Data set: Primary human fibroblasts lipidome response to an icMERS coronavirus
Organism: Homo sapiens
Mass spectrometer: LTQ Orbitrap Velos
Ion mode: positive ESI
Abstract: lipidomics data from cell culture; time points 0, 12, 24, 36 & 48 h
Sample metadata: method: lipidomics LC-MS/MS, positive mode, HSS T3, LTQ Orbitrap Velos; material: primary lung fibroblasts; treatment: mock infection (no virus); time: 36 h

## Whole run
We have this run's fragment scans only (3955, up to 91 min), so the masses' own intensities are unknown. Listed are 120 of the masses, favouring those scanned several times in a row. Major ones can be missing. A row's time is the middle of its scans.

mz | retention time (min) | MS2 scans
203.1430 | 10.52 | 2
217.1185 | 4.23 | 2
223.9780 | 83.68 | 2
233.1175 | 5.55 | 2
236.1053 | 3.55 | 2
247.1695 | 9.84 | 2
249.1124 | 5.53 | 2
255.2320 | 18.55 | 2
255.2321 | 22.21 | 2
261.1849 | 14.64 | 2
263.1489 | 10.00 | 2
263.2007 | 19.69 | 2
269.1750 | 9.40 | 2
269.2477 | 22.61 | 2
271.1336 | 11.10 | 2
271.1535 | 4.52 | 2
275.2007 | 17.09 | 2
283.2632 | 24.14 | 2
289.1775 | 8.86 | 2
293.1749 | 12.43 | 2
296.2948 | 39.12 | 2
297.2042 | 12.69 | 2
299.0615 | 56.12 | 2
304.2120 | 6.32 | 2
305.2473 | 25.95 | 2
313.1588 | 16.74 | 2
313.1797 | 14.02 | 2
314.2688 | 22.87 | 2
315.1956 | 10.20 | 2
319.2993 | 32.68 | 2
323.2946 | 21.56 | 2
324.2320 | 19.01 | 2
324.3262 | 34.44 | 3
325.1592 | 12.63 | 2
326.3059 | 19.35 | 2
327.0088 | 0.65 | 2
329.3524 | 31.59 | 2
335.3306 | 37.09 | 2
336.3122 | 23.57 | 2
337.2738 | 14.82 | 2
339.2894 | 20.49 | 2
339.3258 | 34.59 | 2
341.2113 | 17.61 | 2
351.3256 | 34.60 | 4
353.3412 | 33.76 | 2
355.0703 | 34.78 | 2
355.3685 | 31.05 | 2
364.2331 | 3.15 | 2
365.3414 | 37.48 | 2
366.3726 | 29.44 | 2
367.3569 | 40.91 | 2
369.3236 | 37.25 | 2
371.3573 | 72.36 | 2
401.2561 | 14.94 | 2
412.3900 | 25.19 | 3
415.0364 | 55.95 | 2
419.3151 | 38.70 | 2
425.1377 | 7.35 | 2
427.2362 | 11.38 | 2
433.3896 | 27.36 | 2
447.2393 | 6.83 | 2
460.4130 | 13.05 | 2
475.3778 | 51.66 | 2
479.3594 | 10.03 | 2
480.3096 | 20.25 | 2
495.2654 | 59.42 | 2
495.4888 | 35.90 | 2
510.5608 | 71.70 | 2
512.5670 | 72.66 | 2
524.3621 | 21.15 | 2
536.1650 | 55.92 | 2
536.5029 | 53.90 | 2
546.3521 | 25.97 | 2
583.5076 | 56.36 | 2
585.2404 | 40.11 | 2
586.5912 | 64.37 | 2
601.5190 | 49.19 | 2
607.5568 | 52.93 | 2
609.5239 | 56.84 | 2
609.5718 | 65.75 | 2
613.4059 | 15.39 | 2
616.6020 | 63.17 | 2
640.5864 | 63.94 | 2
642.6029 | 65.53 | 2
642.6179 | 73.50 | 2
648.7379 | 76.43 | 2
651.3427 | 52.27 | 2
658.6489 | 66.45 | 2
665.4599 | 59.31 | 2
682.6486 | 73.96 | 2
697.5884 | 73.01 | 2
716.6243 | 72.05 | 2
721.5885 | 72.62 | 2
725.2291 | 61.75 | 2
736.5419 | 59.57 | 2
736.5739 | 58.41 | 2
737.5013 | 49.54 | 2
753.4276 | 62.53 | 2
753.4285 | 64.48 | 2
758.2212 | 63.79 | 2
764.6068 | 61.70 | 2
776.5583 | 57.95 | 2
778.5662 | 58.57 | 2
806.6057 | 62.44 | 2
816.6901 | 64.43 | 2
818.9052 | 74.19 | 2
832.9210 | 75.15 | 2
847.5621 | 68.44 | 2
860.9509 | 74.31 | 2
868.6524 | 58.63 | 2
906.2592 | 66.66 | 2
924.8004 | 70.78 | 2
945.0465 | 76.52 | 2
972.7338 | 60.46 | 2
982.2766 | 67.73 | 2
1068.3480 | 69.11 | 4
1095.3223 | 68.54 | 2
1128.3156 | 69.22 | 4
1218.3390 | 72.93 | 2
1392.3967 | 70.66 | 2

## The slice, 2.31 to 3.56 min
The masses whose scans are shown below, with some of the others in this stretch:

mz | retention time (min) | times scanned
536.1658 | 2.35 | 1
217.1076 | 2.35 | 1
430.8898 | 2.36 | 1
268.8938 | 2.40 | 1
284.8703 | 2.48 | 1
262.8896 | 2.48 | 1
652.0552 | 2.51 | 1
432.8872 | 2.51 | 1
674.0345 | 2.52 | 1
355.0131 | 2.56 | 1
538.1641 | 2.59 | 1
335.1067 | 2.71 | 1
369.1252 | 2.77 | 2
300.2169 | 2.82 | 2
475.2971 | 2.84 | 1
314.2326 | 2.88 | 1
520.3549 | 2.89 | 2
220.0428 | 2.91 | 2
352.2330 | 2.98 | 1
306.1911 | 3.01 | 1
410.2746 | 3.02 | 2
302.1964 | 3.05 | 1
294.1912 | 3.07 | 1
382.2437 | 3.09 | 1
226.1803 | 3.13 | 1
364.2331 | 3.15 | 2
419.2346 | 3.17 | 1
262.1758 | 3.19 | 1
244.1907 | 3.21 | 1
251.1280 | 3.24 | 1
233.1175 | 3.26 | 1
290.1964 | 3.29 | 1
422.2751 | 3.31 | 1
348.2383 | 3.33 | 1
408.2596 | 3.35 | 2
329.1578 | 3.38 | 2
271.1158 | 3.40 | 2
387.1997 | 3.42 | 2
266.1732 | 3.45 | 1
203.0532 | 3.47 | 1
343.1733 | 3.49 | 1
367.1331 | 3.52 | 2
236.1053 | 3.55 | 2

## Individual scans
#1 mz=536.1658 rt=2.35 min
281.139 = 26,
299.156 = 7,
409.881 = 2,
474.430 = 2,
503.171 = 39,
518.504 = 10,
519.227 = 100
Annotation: Reads as siloxane background ion. A better scan would help confirm this. (p = 0.93)

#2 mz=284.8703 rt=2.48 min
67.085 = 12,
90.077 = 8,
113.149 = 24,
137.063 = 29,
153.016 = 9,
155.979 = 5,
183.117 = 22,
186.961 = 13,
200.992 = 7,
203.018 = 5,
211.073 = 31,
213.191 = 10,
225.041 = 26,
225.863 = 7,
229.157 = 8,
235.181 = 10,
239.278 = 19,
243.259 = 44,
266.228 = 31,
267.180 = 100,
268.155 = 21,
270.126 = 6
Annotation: Reads as inorganic or metal-containing ion. A better scan would help confirm this. (p = 0.78)

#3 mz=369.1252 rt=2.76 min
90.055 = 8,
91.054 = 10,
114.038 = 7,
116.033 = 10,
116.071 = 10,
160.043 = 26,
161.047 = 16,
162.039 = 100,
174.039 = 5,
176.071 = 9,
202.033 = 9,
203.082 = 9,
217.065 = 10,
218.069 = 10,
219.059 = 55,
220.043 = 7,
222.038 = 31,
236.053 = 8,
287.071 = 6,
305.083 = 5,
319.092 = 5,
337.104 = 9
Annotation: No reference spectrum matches. No formula scored well. Small ions: 116.071 C5H10NO2+, 91.054 C7H7+, 90.055 C3H8NO2+.

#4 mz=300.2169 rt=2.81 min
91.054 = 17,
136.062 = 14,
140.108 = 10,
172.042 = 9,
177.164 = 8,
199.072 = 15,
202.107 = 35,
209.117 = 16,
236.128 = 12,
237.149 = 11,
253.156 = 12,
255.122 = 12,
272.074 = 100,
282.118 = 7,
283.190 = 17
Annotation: Best ion formula, uncertain: C16H30NO4+. A better scan would help confirm this.

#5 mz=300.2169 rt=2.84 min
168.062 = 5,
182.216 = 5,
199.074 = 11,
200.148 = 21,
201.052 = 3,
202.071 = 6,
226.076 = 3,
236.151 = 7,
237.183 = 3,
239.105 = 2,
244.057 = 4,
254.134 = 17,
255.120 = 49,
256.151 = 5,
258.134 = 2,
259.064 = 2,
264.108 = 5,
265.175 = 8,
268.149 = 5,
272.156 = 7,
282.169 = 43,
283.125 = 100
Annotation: Best ion formula, uncertain: C16H30NO4+. A better scan would help confirm this. Much of the strong signal is not assigned to this ion.

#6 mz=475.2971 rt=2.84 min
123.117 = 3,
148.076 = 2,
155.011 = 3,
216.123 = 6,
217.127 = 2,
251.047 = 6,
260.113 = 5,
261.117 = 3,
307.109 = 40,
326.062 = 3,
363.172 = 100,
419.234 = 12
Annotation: Likely formula C28H43O4P ([M+H]+, ion C28H44O4P+). (p = 0.97). Class: Organic phosphoric acids and derivatives.
Peak assignments:
  251.047: C12H12O4P+
  307.109: C16H20O4P+
  363.172: C20H28O4P+
  419.234: C24H36O4P+ (loss of C4H8)
Ranked candidates for C28H43O4P [M+H]+:
  bis(2,4-ditert-butylphenyl) hydrogen phosphate, CC(C)(C)c1ccc(OP(=O)(O)Oc2ccc(C(C)(C)C)cc2C(C)(C)C)c(C(C)(C)C)c1 (0.35)
  other (0.65)

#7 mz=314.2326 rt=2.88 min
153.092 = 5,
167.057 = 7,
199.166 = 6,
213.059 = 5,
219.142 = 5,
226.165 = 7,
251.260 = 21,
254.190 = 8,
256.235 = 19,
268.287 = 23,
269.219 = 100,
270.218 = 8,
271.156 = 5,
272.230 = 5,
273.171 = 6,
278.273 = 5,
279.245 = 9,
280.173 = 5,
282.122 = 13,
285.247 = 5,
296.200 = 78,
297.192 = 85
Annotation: Best ion formula, uncertain: C17H32NO4+. A better scan would help confirm this.

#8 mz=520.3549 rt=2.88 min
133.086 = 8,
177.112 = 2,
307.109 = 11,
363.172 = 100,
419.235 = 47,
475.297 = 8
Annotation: Likely formula C30H47O4P ([M+NH4]+, ion C30H51NO4P+). (p = 0.75).
Peak assignments:
  307.109: C16H20O4P+
  363.172: C20H28O4P+
  419.235: C24H36O4P+
  475.297: C28H44O4P+ (loss of C2H7N)
Ranked candidates for C30H47O4P [M+NH4]+:
  bis(2,4-ditert-butylphenyl) ethyl phosphate, CCOP(=O)(Oc1ccc(C(C)(C)C)cc1C(C)(C)C)Oc1ccc(C(C)(C)C)cc1C(C)(C)C (0.37)
  other (0.63)

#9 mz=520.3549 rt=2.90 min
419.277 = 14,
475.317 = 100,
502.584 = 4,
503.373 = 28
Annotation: Best ion formula, uncertain: C30H51NO4P+. A better scan would help confirm this.

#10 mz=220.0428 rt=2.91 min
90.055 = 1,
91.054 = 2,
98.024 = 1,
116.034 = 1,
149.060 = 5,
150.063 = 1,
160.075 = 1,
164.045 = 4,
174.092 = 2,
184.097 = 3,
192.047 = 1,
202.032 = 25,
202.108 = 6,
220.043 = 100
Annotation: Likely formula C11H9NO2S ([M+H]+, ion C11H10NO2S+). A better scan would help confirm this. (p = 0.74).
Peak assignments:
  91.054: C7H7+
  149.060: C9H9O2+ (loss of C2HNS)
  202.032: C11H8NOS+ (loss of H2O)
  220.043: C11H10NO2S+ (precursor)

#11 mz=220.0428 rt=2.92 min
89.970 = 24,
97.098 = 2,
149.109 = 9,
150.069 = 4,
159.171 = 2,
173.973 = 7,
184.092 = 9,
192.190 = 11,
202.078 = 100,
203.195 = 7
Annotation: Best ion formula, uncertain: C11H10NO2S+. A better scan would help confirm this. Much of the strong signal is not assigned to this ion.

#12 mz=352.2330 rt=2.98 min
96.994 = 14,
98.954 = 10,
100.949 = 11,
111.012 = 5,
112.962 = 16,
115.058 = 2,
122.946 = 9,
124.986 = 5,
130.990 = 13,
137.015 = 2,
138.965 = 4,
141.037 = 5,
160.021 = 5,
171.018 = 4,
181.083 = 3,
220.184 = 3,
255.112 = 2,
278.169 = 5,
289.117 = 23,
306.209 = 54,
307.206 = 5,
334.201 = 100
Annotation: Ion formula C16H34NO7+; adduct and structure open. A better scan would help confirm this. Much of the strong signal is not assigned to this ion.

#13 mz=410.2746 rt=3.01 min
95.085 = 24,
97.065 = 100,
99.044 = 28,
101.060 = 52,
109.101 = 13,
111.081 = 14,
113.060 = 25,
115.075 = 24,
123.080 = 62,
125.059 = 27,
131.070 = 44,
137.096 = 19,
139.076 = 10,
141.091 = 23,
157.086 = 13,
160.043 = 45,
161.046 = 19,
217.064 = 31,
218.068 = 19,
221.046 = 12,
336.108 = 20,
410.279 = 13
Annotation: Likely formula C19H36O8 ([M+NH4]+, ion C19H40NO8+). (p = 0.87).
Peak assignments:
  95.085: C7H11+
  97.065: C6H9O+
  99.044: C5H7O2+
  101.060: C5H9O2+
  109.101: C8H13+
  111.081: C7H11O+
  113.060: C6H9O2+
  115.075: C6H11O2+
  123.080: C8H11O+
  125.059: C7H9O2+
  131.070: C6H11O3+
  137.096: C9H13O+
  139.076: C8H11O2+
  141.091: C8H13O2+
  157.086: C8H13O3+
  410.279: C19H40NO8+ (precursor)

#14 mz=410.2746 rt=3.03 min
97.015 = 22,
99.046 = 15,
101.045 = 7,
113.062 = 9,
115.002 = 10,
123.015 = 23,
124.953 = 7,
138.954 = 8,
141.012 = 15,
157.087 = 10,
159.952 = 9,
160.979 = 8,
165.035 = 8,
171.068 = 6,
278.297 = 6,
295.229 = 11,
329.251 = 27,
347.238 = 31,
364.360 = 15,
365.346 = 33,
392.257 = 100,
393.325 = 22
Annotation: Best ion formula, uncertain: C19H40NO8+. A better scan would help confirm this. Much of the strong signal is not assigned to this ion.

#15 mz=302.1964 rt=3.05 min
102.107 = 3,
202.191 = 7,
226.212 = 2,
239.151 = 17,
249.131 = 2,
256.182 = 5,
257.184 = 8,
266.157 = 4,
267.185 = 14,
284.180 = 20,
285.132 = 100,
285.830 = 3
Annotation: Best ion formula, uncertain: C15H28NO5+. A better scan would help confirm this. Much of the strong signal is not assigned to this ion.

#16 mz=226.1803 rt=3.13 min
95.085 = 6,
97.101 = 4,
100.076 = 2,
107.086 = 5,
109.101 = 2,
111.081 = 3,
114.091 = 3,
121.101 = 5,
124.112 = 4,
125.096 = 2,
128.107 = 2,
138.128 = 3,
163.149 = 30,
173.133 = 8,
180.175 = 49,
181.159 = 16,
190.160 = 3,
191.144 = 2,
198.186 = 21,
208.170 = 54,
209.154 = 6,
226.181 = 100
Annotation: Ion formula C13H24NO2+; adduct and structure open. (p = 0.99).
Peak assignments:
  95.085: C7H11+
  97.101: C7H13+
  107.086: C8H11+
  111.081: C7H11O+
  114.091: C6H12NO+
  121.101: C9H13+
  124.112: C8H14N+
  128.107: C7H14NO+ (loss of C6H10O)
  138.128: C9H16N+ (loss of C4H8O2)
  163.149: C12H19+ (loss of CH5NO2)
  173.133: C13H17+ (loss of 2 H2O + NH3)
  180.175: C12H22N+ (loss of CH2O2)
  181.159: C12H21O+ (loss of CH3NO)
  190.160: C13H20N+ (loss of 2 H2O)
  191.144: C13H19O+ (loss of H2O + NH3)
  198.186: C12H24NO+ (loss of CO)
  208.170: C13H22NO+ (loss of H2O)
  209.154: C13H21O2+ (loss of NH3)
  226.181: C13H24NO2+ (precursor)

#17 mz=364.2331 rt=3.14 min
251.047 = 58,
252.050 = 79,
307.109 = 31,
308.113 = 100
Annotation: Ion formula C17H34NO7+; adduct and structure open. A better scan would help confirm this. Much of the strong signal is not assigned to this ion.

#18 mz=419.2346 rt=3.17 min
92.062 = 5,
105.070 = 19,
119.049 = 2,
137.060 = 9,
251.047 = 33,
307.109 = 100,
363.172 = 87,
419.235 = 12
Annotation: Likely formula C24H35O4P ([M+H]+, ion C24H36O4P+). (p = 0.95). Class: Organic phosphoric acids and derivatives.
Peak assignments:
  105.070: C8H9+
  251.047: C12H12O4P+
  307.109: C16H20O4P+
  363.172: C20H28O4P+ (loss of C4H8)
  419.235: C24H36O4P+ (precursor)
Ranked candidates for C24H35O4P [M+H]+:
  CC(C)(C)c1ccc(OP(=O)(O)Oc2ccccc2C(C)(C)C)c(C(C)(C)C)c1 (0.11)
  CC(C)(C)c1ccc(OP(=O)(O)Oc2ccc(C(C)(C)C)cc2C(C)(C)C)cc1 (in silico) (0.05)
  other (0.84)

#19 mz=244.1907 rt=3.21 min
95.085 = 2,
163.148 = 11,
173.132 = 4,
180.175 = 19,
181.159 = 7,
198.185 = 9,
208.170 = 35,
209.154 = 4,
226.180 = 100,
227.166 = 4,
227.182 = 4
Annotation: Likely formula C13H25NO3 ([M+H]+, ion C13H26NO3+). (p = 0.96).
Peak assignments:
  163.148: C12H19+
  173.132: C13H17+
  180.175: C12H22N+ (loss of CH2O2 + H2O)
  181.159: C12H21O+ (loss of CH5NO2)
  198.185: C12H24NO+ (loss of CH2O2)
  208.170: C13H22NO+ (loss of 2 H2O)
  209.154: C13H21O2+ (loss of H2O + NH3)
  226.180: C13H24NO2+ (loss of H2O)
Ranked candidates for C13H25NO3 [M+H]+:
  13-amino-13-oxotridecanoic acid, NC(=O)CCCCCCCCCCCC(=O)O (in silico) (0.08)
  N-Undecanoylglycine, CCCCCCCCCCC(=O)NCC(=O)O (0.05)
  NCCCC(=O)CCCCCCCCC(=O)O (in silico) (0.04)
  other (0.83)

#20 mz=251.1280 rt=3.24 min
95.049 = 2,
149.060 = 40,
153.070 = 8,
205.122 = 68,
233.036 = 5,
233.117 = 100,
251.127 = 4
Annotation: Likely formula C14H18O4 ([M+H]+, ion C14H19O4+). (p = 0.99). Class: Organooxygen compounds.
Peak assignments:
  149.060: C9H9O2+
  153.070: C12H9+
  205.122: C13H17O2+ (loss of CH2O2)
  233.117: C14H17O3+ (loss of H2O)
  251.127: C14H19O4+ (precursor)
Ranked candidates for C14H18O4 [M+H]+:
  5-(4-ethoxyphenyl)-3-methyl-5-oxopentanoic acid, CCOc1ccc(C(=O)CC(C)CC(=O)O)cc1 (0.22)
  6-(4-ethoxyphenyl)-6-oxohexanoic acid, CCOc1ccc(C(=O)CCCCC(=O)O)cc1 (0.17)
  other (0.61)

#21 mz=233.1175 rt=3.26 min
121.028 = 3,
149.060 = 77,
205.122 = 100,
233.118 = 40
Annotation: Elutes with scan 20, and together they fit one molecule, C14H18O4, as [M+H]+ there and [M+H-H2O]+ here. The ion is then C14H17O3+.
Peak assignments:
  149.060: C9H9O2+ (loss of C5H8O)
  205.122: C13H17O2+ (loss of CO)
  233.118: C14H17O3+ (precursor)

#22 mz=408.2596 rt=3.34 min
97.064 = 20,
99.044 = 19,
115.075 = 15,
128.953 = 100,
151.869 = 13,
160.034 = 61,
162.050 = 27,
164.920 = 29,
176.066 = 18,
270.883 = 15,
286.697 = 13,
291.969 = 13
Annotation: Best ion formula, uncertain: C19H38NO8+. A better scan would help confirm this. Much of the strong signal is not assigned to this ion.

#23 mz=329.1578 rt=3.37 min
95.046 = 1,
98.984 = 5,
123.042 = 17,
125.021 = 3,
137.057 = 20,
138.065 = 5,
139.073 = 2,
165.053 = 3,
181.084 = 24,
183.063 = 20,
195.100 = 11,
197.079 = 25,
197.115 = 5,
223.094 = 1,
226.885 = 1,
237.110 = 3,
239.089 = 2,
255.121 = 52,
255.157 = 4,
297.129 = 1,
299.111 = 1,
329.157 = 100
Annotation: Best ion formula, uncertain: C14H26NaO7+. A better scan would help confirm this. (p = 0.70).
Peak assignments:
  123.042: C5H8NaO2+
  125.021: C4H6NaO3+
  137.057: C6H10NaO2+
  165.053: C7H10NaO3+
  181.084: C8H14NaO3+
  183.063: C7H12NaO4+
  195.100: C9H16NaO3+
  197.079: C8H14NaO4+
  197.115: C9H18NaO3+
  237.110: C11H18NaO4+ (loss of C3H8O3)
  255.121: C11H20NaO5+ (loss of C3H6O2)
  255.157: C12H24NaO4+ (loss of C2H2O3)
  329.157: C14H26NaO7+ (precursor)

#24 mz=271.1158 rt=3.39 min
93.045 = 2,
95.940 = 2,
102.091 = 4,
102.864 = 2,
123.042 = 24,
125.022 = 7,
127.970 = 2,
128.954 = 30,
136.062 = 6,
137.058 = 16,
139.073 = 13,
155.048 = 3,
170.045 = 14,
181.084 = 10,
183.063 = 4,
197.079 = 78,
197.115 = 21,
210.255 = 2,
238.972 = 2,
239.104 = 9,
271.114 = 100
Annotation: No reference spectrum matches. No formula scored well. Mass differences fit C2H2O3 to 197.115, C5H8O4 to 139.073.

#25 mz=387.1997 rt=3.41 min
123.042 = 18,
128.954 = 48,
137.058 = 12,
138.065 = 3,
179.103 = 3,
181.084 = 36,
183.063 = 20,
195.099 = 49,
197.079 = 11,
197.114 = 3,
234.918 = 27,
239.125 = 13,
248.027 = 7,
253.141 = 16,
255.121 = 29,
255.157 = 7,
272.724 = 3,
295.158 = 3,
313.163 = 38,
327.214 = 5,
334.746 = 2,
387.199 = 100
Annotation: Best ion formula, uncertain: C17H32NaO8+. A better scan would help confirm this. (p = 0.66).
Peak assignments:
  123.042: C5H8NaO2+
  137.058: C6H10NaO2+
  181.084: C8H14NaO3+
  183.063: C7H12NaO4+
  195.099: C9H16NaO3+
  197.079: C8H14NaO4+
  239.125: C11H20NaO4+
  253.141: C12H22NaO4+
  255.121: C11H20NaO5+
  255.157: C12H24NaO4+
  313.163: C14H26NaO6+ (loss of C3H6O2)
  387.199: C17H32NaO8+ (precursor)

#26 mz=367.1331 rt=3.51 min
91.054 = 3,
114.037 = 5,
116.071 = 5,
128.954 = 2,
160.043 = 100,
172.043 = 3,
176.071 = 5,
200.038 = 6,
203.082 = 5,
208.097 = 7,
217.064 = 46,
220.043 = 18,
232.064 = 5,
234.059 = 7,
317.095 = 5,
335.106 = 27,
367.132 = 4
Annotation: [M+H]+ of C17H22N2O5S, probably COC(=O)C(NC(=O)Cc1ccccc1)C1NC(C(=O)O)C(C)(C)S1. (p = 0.72). Class: Carboxylic acids and derivatives.
Peak assignments:
  114.037: C5H8NS+
  116.071: C5H10NO2+
  160.043: C6H10NO2S+
  176.071: C10H10NO2+
  200.038: C8H10NO3S+
  203.082: C11H11N2O2+
  208.097: C11H14NO3+
  220.043: C11H10NO2S+
  232.064: C9H14NO4S+
  234.059: C12H12NO2S+
  317.095: C16H17N2O3S+
  335.106: C16H19N2O4S+ (loss of CH4O)
  367.132: C17H23N2O5S+ (precursor)
Ranked candidates for C17H22N2O5S [M+H]+:
  COC(=O)C(NC(=O)Cc1ccccc1)C1NC(C(=O)O)C(C)(C)S1 (0.72)
  other (0.28)

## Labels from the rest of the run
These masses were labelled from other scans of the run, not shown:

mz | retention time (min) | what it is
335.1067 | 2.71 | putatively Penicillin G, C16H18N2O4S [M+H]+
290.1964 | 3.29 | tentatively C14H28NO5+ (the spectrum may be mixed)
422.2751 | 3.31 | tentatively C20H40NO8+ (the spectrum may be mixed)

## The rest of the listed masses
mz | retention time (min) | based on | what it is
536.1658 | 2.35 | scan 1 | probably a siloxane background ion
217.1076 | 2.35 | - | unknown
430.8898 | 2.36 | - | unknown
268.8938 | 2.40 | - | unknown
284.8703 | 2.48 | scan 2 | probably an inorganic or metal-containing ion
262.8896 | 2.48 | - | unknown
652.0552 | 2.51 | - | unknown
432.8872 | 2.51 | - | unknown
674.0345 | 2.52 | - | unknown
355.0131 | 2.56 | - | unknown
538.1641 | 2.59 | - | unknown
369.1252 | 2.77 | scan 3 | unknown
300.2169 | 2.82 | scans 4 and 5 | tentatively C16H30NO4+
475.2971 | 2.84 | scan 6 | probably C28H43O4P [M+H]+
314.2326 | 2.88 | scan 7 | tentatively C17H32NO4+
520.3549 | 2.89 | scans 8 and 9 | probably C30H47O4P [M+NH4]+
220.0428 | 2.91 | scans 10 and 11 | probably C11H9NO2S [M+H]+
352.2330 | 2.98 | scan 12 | probably C16H34NO7+ (the spectrum may be mixed)
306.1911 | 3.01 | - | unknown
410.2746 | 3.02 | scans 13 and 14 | probably C19H36O8 [M+NH4]+
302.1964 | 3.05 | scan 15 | tentatively C15H28NO5+ (the spectrum may be mixed)
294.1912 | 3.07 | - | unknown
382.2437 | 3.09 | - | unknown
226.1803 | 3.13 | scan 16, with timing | probably [M+H-H2O]+ of the molecule that gives 244.1907 (C13H25NO3)
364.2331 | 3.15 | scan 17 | probably C17H34NO7+ (the spectrum may be mixed)
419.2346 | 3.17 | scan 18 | probably C24H35O4P [M+H]+
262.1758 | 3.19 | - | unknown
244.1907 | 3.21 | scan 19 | probably C13H25NO3 [M+H]+
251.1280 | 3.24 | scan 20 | probably C14H18O4 [M+H]+
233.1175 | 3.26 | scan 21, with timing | probably [M+H-H2O]+ of the molecule that gives 251.1280 (C14H18O4)
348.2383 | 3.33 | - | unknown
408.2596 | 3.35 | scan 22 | tentatively C19H38NO8+ (the spectrum may be mixed)
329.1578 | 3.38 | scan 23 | tentatively C14H26NaO7+
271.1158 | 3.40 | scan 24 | unknown
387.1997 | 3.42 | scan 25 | tentatively C17H32NaO8+
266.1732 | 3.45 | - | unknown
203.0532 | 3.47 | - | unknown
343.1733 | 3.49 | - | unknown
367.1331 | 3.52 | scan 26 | likely COC(=O)C(NC(=O)Cc1ccccc1)C1NC(C(=O)O)C(C)(C)S1, C17H22N2O5S [M+H]+
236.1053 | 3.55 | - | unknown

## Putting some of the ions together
- At 3.21 min, 2 masses probably come from one molecule, C13H25NO3: 244.1907 [M+H]+ and 226.1803 [M+H-H2O]+.
- At 3.24 min, 2 masses probably come from one molecule, C14H18O4: 251.1280 [M+H]+ and 233.1175 [M+H-H2O]+.